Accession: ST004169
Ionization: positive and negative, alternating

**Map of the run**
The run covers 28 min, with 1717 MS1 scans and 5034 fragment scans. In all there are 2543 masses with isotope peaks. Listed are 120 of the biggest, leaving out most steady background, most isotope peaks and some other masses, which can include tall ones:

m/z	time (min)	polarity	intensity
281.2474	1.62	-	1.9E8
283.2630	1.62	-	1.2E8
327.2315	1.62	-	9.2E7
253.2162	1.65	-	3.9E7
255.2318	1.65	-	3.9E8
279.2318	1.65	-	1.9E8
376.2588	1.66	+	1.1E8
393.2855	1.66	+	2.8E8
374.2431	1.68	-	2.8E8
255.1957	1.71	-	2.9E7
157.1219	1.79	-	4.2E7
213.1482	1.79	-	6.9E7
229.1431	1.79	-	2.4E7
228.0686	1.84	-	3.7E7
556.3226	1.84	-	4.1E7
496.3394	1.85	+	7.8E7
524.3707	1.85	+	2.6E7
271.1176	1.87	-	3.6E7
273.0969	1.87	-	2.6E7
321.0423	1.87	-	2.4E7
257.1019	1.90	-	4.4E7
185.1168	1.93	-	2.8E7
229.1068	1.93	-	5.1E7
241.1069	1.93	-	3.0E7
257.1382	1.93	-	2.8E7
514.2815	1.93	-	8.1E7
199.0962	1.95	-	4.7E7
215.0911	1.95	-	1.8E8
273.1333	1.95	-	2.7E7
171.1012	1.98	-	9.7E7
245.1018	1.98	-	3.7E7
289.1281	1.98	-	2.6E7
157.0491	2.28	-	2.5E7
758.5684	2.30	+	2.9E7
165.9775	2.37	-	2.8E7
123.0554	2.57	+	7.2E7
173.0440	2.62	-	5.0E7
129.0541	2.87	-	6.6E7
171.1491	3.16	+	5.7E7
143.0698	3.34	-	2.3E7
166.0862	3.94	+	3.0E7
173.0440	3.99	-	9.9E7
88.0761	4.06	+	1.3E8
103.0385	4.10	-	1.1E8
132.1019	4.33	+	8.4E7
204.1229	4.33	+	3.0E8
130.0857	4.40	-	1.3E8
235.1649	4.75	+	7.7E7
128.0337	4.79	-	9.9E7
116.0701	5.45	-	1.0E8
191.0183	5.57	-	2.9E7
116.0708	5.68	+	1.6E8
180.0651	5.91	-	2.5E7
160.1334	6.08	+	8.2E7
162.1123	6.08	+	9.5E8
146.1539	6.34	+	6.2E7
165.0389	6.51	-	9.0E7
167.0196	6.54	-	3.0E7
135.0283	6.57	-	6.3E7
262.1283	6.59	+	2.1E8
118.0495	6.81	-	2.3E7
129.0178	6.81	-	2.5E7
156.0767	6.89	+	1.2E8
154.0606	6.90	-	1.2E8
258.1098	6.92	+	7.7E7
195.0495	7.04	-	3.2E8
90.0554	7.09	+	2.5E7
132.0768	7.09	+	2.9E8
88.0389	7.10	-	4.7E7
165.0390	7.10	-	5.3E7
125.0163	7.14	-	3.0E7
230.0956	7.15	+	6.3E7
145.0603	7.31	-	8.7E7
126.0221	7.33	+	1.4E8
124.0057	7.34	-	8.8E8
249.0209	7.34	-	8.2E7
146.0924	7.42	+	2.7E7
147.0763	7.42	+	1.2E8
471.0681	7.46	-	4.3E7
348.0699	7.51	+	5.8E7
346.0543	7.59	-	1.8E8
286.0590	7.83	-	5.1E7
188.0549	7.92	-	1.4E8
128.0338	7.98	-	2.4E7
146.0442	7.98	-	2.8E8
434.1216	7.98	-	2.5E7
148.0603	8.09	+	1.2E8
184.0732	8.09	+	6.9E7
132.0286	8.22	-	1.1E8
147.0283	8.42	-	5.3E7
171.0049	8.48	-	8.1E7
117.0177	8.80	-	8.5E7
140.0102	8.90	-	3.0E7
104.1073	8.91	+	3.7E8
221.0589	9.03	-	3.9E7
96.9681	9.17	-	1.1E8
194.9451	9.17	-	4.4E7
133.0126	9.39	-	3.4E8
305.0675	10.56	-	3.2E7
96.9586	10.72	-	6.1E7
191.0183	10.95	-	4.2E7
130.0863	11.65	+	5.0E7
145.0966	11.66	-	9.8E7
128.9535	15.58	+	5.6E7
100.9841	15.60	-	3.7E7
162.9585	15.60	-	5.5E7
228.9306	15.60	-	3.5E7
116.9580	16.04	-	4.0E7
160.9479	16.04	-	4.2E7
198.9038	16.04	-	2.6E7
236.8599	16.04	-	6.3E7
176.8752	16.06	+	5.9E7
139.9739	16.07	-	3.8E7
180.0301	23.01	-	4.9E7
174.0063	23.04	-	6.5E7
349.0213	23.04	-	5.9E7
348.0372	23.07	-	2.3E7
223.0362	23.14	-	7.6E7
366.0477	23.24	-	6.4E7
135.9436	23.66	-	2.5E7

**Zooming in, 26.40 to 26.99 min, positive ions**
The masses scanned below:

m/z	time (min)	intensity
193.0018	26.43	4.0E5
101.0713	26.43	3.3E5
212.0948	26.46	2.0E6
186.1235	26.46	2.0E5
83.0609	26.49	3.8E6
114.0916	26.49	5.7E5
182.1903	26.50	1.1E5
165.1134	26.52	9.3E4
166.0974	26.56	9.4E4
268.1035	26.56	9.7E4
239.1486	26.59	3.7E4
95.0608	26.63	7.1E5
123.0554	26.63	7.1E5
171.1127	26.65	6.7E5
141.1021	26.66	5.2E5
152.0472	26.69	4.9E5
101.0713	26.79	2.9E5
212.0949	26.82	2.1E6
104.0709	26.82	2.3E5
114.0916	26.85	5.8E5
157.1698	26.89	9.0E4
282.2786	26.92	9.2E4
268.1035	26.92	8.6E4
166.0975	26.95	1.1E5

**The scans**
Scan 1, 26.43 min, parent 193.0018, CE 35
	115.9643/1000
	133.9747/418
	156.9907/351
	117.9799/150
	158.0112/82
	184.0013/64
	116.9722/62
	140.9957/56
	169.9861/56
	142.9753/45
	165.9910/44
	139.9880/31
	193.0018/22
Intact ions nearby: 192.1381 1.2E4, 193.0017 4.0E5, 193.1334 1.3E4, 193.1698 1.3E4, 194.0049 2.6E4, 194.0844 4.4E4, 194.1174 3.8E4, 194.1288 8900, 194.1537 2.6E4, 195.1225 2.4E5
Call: Likely inorganic or metal-containing ion. (p = 0.80)

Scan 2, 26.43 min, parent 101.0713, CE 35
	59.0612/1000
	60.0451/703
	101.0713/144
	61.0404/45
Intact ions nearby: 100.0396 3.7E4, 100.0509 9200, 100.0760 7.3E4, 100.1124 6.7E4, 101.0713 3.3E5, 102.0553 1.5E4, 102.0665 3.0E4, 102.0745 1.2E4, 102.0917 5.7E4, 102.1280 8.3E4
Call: Ion formula C4H9N2O+; adduct and structure open. (p = 1.00).
Annotated peaks: 101.0713: precursor | 60.0451: C2H6NO+ loss of C2H3N | 59.0612: C2H7N2+ loss of C2H2O

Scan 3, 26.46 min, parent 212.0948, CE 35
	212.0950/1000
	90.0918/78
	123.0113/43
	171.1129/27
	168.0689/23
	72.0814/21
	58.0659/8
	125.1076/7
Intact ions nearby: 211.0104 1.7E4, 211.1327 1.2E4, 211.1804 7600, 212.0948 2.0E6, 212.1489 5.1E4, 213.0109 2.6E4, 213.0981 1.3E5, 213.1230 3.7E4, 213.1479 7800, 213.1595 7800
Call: Ion formula C7H18NO4S+; adduct and structure open. (p = 1.00). Class: Organic sulfonic acids and derivatives.
Annotated peaks: 212.0950: precursor | 168.0689: C5H14NO3S+ loss of C2H4O | 123.0113: C3H7O3S+ loss of C4H11NO | 90.0918: C4H12NO+ loss of C3H6O3S | 72.0814: C4H10N+ loss of C3H8O4S | 58.0659: C3H8N+ loss of C4H10O4S

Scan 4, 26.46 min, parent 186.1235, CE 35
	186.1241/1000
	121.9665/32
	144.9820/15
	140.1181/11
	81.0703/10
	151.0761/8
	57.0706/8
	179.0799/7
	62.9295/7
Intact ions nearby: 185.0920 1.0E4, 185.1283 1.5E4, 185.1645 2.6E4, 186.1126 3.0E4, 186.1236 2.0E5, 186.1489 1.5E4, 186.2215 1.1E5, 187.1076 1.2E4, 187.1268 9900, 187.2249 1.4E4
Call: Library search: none. No confident formula. Mass differences fit CH2O2 to 140.1181. By mass alone: 57.0706 C4H9+.

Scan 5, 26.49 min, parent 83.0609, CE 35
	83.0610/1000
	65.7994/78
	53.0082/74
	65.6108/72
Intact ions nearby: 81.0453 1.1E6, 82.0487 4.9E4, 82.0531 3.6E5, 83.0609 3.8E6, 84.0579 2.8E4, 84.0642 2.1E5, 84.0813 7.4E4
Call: Ion formula C4H7N2+; adduct and structure open. May be an in-source fragment.

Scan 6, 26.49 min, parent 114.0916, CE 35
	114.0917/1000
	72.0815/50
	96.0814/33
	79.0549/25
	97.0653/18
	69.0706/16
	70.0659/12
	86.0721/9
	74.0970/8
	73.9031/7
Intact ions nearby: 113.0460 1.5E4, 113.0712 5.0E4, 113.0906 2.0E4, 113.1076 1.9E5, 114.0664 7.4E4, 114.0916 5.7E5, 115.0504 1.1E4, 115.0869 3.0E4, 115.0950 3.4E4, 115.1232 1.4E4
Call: Ion formula C6H12NO+; adduct and structure open. (p = 0.99).
Annotated peaks: 114.0917: precursor | 97.0653: C6H9O+ loss of NH3 | 96.0814: C6H10N+ loss of H2O | 79.0549: C6H7+ loss of H2O + NH3 | 72.0815: C4H10N+ loss of C2H2O | 70.0659: C4H8N+ loss of C2H4O | 69.0706: C5H9+ loss of CH3NO

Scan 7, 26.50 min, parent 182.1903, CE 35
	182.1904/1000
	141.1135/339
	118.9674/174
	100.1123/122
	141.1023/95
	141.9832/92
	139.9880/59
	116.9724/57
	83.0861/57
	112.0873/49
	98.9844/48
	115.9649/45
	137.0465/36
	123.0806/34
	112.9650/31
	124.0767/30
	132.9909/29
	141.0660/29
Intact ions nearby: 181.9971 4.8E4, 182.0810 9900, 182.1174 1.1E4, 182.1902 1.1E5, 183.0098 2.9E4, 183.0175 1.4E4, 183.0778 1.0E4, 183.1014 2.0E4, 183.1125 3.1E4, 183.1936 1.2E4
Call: Best ion formula, uncertain: C12H24N+. The spectrum may be mixed.

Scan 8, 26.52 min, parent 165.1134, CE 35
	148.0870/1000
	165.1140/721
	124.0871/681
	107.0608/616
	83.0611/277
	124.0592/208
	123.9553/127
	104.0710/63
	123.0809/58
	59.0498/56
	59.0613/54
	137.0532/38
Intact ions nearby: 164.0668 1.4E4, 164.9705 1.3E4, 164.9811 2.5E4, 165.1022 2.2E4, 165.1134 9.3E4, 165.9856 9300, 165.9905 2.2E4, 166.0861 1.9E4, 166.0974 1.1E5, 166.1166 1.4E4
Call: Ion formula C8H13N4+; adduct and structure open. (p = 1.00).
Annotated peaks: 165.1140: precursor | 148.0870: C8H10N3+ loss of NH3 | 124.0871: C6H10N3+ loss of C2H3N | 107.0608: C6H7N2+ loss of C2H6N2 | 83.0611: C4H7N2+ loss of C4H6N2 | 59.0613: C2H7N2+ loss of C6H6N2

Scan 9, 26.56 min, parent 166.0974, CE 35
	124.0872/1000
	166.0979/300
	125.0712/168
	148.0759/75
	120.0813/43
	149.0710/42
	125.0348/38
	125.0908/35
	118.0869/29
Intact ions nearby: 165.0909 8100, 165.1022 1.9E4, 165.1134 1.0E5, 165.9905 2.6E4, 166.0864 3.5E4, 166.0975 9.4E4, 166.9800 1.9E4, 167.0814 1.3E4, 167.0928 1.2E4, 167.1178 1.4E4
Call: C8H12N3O+; most likely C8H11N3O as [M+H]+. No structure assigned. (p = 0.84).
Annotated peaks: 166.0979: precursor | 149.0710: C8H9N2O+ loss of NH3 | 125.0712: C6H9N2O+ loss of C2H3N | 124.0872: C6H10N3+ loss of C2H2O

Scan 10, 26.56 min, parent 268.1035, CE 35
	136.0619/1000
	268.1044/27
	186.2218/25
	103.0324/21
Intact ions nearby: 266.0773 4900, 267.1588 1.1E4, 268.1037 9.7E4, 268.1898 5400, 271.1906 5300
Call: Ion formula C10H14N5O4+; adduct and structure open. (p = 0.92).
Structure candidates for C10H13N5O4 [M+H]+, most likely first: 0.27 Adenosine, Nc1ncnc2c1ncn2C1OC(CO)C(O)C1O | 0.04 2-(6-aminopurin-9-yl)-5-methoxyoxolane-3,4-diol, COC1OC(n2cnc3c(N)ncnc32)C(O)C1O | 0.04 2-(hydroxymethyl)-5-(2-imino-1H-purin-9-yl)oxolane-3,4-diol, N=c1nc2c(c[nH]1)ncn2C1OC(CO)C(O)C1O | 0.65 none of these
Annotated peaks: 268.1044: precursor | 136.0619: C5H6N5+ loss of C5H8O4

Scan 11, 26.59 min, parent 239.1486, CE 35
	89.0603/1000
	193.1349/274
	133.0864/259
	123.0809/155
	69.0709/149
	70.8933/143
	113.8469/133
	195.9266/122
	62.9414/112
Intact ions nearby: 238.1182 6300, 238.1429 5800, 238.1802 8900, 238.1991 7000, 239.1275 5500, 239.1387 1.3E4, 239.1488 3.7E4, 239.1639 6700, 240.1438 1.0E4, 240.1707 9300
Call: C10H23O6+; most likely C10H22O6 as [M+H]+. No structure assigned. (p = 0.93). Class: Organooxygen compounds.
Annotated peaks: 133.0864: C6H13O3+ loss of C4H10O3 | 123.0809: C8H11O+ | 89.0603: C4H9O2+ loss of C6H14O4 | 69.0709: C5H9+

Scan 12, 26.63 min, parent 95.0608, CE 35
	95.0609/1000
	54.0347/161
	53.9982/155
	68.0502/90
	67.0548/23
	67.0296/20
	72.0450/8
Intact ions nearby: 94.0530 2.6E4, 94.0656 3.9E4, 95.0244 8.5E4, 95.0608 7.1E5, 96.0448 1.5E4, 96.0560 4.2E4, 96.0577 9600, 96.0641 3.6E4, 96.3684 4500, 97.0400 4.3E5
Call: Ion formula C5H7N2+; adduct and structure open. (p = 1.00).
Annotated peaks: 95.0609: precursor | 68.0502: C4H6N+ loss of HCN | 67.0296: C3H3N2+ loss of C2H4 | 54.0347: C3H4N+ loss of C2H3N

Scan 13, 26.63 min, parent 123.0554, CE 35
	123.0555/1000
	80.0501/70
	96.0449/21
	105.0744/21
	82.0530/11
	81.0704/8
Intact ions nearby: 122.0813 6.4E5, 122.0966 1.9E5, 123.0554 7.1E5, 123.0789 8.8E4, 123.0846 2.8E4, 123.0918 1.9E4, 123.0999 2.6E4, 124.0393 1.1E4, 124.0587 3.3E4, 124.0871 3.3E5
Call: C6H7N2O+; most likely C6H6N2O as [M+H]+. No structure assigned. (p = 0.92).
Annotated peaks: 123.0555: precursor | 96.0449: C5H6NO+ loss of HCN | 80.0501: C5H6N+ loss of HNCO

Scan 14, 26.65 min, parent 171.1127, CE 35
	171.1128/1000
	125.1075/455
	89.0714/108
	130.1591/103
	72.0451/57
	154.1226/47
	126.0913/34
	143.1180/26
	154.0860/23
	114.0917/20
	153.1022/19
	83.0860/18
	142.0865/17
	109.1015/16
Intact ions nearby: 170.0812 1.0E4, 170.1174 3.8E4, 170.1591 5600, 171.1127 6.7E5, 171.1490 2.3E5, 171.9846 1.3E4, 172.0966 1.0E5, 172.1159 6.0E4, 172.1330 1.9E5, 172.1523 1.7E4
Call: Ion formula C8H15N2O2+; adduct and structure open. (p = 0.99).
Annotated peaks: 171.1128: precursor | 154.0860: C8H12NO2+ loss of NH3 | 153.1022: C8H13N2O+ loss of H2O | 143.1180: C7H15N2O+ loss of CO | 126.0913: C7H12NO+ loss of CH3NO | 125.1075: C7H13N2+ loss of CH2O2 | 114.0917: C6H12NO+ loss of C2H3NO | 89.0714: C3H9N2O+ loss of C5H6O | 72.0451: C3H6NO+ loss of C5H9NO

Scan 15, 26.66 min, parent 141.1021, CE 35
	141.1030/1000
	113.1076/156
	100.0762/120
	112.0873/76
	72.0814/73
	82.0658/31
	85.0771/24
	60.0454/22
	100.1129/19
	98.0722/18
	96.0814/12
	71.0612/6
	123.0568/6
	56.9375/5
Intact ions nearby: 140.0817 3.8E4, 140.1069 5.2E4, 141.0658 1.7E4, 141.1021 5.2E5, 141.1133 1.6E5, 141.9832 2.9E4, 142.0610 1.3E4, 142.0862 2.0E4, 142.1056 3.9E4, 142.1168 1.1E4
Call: Ion formula C7H13N2O+; adduct and structure open. (p = 0.99).
Annotated peaks: 141.1030: precursor | 113.1076: C6H13N2+ loss of CO | 100.0762: C5H10NO+ loss of C2H3N | 96.0814: C6H10N+ loss of CH3NO | 85.0771: C4H9N2+ loss of C3H4O | 82.0658: C5H8N+ loss of C2H5NO | 72.0814: C4H10N+ loss of C3H3NO | 60.0454: C2H6NO+ loss of C5H7N

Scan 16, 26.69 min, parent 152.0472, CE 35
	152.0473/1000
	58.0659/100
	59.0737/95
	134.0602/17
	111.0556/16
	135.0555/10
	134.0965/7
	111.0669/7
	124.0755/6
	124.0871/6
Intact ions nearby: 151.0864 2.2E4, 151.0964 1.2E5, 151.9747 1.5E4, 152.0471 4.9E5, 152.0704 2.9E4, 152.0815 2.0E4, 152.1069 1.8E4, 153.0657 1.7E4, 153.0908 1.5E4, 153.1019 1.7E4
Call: Tentatively Caprolactam, OC1=NCCCCC1 (C6H11NO, [M+K]+). Another ion of the same compound would help confirm this. (p = 0.60).
Annotated peaks: 152.0473: precursor | 58.0659: C3H8N+ loss of C3H3KO

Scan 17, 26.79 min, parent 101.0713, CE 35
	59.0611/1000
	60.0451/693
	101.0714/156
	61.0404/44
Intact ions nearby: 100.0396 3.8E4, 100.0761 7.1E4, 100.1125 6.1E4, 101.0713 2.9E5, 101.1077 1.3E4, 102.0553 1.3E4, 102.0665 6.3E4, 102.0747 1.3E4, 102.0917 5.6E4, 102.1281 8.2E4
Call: Ion formula C4H9N2O+; adduct and structure open. (p = 1.00).
Annotated peaks: 101.0714: precursor | 60.0451: C2H6NO+ loss of C2H3N | 59.0611: C2H7N2+ loss of C2H2O

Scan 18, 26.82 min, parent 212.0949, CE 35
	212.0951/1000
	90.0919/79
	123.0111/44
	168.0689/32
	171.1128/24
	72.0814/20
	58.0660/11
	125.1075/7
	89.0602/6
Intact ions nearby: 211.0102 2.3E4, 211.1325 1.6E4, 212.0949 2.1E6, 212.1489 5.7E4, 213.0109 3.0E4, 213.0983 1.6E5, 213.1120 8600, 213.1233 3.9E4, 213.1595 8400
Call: Ion formula C7H18NO4S+; adduct and structure open. (p = 1.00). Class: Organic sulfonic acids and derivatives.
Annotated peaks: 212.0951: precursor | 168.0689: C5H14NO3S+ loss of C2H4O | 123.0111: C3H7O3S+ loss of C4H11NO | 90.0919: C4H12NO+ loss of C3H6O3S | 89.0602: C4H9O2+ loss of C3H9NO2S | 72.0814: C4H10N+ loss of C3H8O4S | 58.0660: C3H8N+ loss of C4H10O4S

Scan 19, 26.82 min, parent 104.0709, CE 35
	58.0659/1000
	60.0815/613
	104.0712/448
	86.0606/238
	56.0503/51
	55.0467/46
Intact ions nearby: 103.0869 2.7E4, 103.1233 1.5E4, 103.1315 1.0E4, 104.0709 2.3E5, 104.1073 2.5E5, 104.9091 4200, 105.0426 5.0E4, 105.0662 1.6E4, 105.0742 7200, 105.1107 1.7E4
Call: C4H10NO2+; most likely C4H9NO2 as [M+H]+. No structure assigned. (p = 0.80) The spectrum may be mixed.
Structure candidates for C4H9NO2 [M+H]+, most likely first: 0.06 3-amino-1-hydroxybutan-2-one, CC(N)C(=O)CO | 0.04 2-(hydroxymethylamino)propanal, CC(C=O)NCO | 0.03 Dimethylglycine, CN(C)CC(=O)O | 0.03 N-Ethylglycine, CCNCC(=O)O | 0.84 none of these
Annotated peaks: 104.0712: precursor | 86.0606: C4H8NO+ loss of H2O | 60.0815: C3H10N+ loss of CO2 | 58.0659: C3H8N+ loss of CH2O2 | 56.0503: C3H6N+ loss of CH4O2

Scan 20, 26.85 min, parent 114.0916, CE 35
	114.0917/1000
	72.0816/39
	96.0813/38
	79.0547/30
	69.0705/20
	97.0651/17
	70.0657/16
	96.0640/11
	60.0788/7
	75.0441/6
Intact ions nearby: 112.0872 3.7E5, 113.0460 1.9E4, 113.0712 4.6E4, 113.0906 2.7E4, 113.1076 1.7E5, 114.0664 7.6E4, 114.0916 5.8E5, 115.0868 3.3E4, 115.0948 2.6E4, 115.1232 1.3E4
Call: Ion formula C6H12NO+; adduct and structure open. (p = 0.99).
Annotated peaks: 114.0917: precursor | 97.0651: C6H9O+ loss of NH3 | 96.0813: C6H10N+ loss of H2O | 79.0547: C6H7+ loss of H2O + NH3 | 72.0816: C4H10N+ loss of C2H2O | 70.0657: C4H8N+ loss of C2H4O | 69.0705: C5H9+ loss of CH3NO

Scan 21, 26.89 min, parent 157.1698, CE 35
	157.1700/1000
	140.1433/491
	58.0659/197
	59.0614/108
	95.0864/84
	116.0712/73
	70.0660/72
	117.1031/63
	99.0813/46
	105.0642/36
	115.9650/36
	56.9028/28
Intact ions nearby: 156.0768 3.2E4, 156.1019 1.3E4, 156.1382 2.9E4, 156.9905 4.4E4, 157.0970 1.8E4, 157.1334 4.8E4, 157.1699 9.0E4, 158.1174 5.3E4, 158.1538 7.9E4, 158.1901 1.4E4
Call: C9H21N2+; most likely C9H20N2 as [M+H]+. No structure assigned. (p = 0.86) The spectrum may be mixed.
Annotated peaks: 157.1700: precursor | 140.1433: C9H18N+ loss of NH3 | 70.0660: C4H8N+ loss of C5H13N | 59.0614: C2H7N2+ loss of C7H14 | 58.0659: C3H8N+ loss of C6H13N

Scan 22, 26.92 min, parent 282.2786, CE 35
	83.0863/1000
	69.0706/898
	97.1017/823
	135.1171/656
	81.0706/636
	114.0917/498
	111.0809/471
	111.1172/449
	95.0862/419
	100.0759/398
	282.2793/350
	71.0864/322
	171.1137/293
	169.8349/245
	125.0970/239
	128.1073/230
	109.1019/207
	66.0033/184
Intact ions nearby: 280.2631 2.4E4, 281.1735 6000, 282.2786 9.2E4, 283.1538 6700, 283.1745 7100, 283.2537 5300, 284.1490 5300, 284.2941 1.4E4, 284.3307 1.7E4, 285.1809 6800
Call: C18H36NO+; most likely C18H35NO as [M+H]+. No structure assigned. (p = 0.73). Class: Fatty Acyls.
Annotated peaks: 282.2793: precursor | 135.1171: C10H15+ | 128.1073: C7H14NO+ loss of C11H22 | 125.0970: C8H13O+ loss of C10H23N | 114.0917: C6H12NO+ loss of C12H24 | 111.1172: C8H15+ loss of C10H21NO | 111.0809: C7H11O+ loss of C11H25N | 109.1019: C8H13+ loss of C10H23NO | 100.0759: C5H10NO+ loss of C13H26 | 97.1017: C7H13+ loss of C11H23NO | 95.0862: C7H11+ loss of C11H25NO | 83.0863: C6H11+ loss of C12H25NO | 81.0706: C6H9+ | 71.0864: C5H11+ | 69.0706: C5H9+

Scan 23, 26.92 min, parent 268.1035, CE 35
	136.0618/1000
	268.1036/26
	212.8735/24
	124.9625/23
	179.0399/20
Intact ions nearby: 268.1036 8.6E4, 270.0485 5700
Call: Ion formula C10H14N5O4+; adduct and structure open. (p = 0.92).
Structure candidates for C10H13N5O4 [M+H]+, most likely first: 0.27 Adenosine, Nc1ncnc2c1ncn2C1OC(CO)C(O)C1O | 0.04 2-(hydroxymethyl)-5-(2-imino-1H-purin-9-yl)oxolane-3,4-diol, N=c1nc2c(c[nH]1)ncn2C1OC(CO)C(O)C1O | 0.69 none of these
Annotated peaks: 268.1036: precursor | 136.0618: C5H6N5+ loss of C5H8O4

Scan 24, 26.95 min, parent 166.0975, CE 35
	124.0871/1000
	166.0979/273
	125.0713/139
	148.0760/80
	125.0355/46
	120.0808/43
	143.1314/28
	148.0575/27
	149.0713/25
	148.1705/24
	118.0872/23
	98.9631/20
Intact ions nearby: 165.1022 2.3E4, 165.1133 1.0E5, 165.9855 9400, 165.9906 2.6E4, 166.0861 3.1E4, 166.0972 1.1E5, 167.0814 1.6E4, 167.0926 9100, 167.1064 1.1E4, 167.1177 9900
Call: C8H12N3O+; most likely C8H11N3O as [M+H]+. No structure assigned. (p = 0.96). Class: Organonitrogen compounds.
Structure candidates for C8H11N3O [M+H]+, most likely first: 0.08 N-(2,5-dimethylpyrimidin-4-yl)acetamide, CC(=O)Nc1nc(C)ncc1C (in silico) | 0.06 N-(2,6-dimethylpyrimidin-4-yl)acetamide, CC(=O)Nc1cc(C)nc(C)n1 (in silico) | 0.06 N-(4,6-dimethylpyrimidin-2-yl)acetamide, CC(=O)Nc1nc(C)cc(C)n1 | 0.80 none of these
Annotated peaks: 166.0979: precursor | 125.0713: C6H9N2O+ loss of C2H3N | 124.0871: C6H10N3+ loss of C2H2O

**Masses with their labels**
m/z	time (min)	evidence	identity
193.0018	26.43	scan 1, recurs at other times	probably an inorganic or metal-containing ion (perhaps background, or a peak's tail)
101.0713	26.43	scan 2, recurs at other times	C4H9N2O+ (perhaps background, or a peak's tail)
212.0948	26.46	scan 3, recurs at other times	C7H18NO4S+ (perhaps background, or a peak's tail)
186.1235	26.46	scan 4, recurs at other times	unlabelled (perhaps background, or a peak's tail)
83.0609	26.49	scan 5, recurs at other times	probably C4H7N2+ (perhaps background, or a peak's tail)
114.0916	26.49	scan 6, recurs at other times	C6H12NO+ (perhaps background, or a peak's tail)
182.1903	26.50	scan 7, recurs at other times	tentatively C12H24N+ (the spectrum may be mixed) (perhaps background, or a peak's tail)
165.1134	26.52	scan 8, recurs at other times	C8H13N4+ (perhaps background, or a peak's tail)
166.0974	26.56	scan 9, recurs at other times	probably C8H11N3O [M+H]+ (perhaps background, or a peak's tail)
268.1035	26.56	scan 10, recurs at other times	C10H14N5O4+ (perhaps background, or a peak's tail)
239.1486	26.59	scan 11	probably C10H22O6 [M+H]+
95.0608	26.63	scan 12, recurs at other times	C5H7N2+ (perhaps background, or a peak's tail)
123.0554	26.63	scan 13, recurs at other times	probably C6H6N2O [M+H]+ (perhaps background, or a peak's tail)
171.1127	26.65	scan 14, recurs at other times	C8H15N2O2+ (perhaps background, or a peak's tail)
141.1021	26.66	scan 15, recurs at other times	C7H13N2O+ (perhaps background, or a peak's tail)
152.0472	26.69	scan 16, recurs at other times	tentatively Caprolactam, C6H11NO [M+K]+, usually a lab contaminant (perhaps background, or a peak's tail)
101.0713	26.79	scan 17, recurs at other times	C4H9N2O+ (perhaps background, or a peak's tail)
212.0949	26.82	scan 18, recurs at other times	C7H18NO4S+ (perhaps background, or a peak's tail)
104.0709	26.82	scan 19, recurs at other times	probably C4H9NO2 [M+H]+ (the spectrum may be mixed) (perhaps background, or a peak's tail)
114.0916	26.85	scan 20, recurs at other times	C6H12NO+ (perhaps background, or a peak's tail)
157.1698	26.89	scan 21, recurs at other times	probably C9H20N2 [M+H]+ (the spectrum may be mixed) (perhaps background, or a peak's tail)
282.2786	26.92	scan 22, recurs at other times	probably C18H35NO [M+H]+ (perhaps background, or a peak's tail)
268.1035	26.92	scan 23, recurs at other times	C10H14N5O4+ (perhaps background, or a peak's tail)
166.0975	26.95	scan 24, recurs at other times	probably C8H11N3O [M+H]+ (perhaps background, or a peak's tail)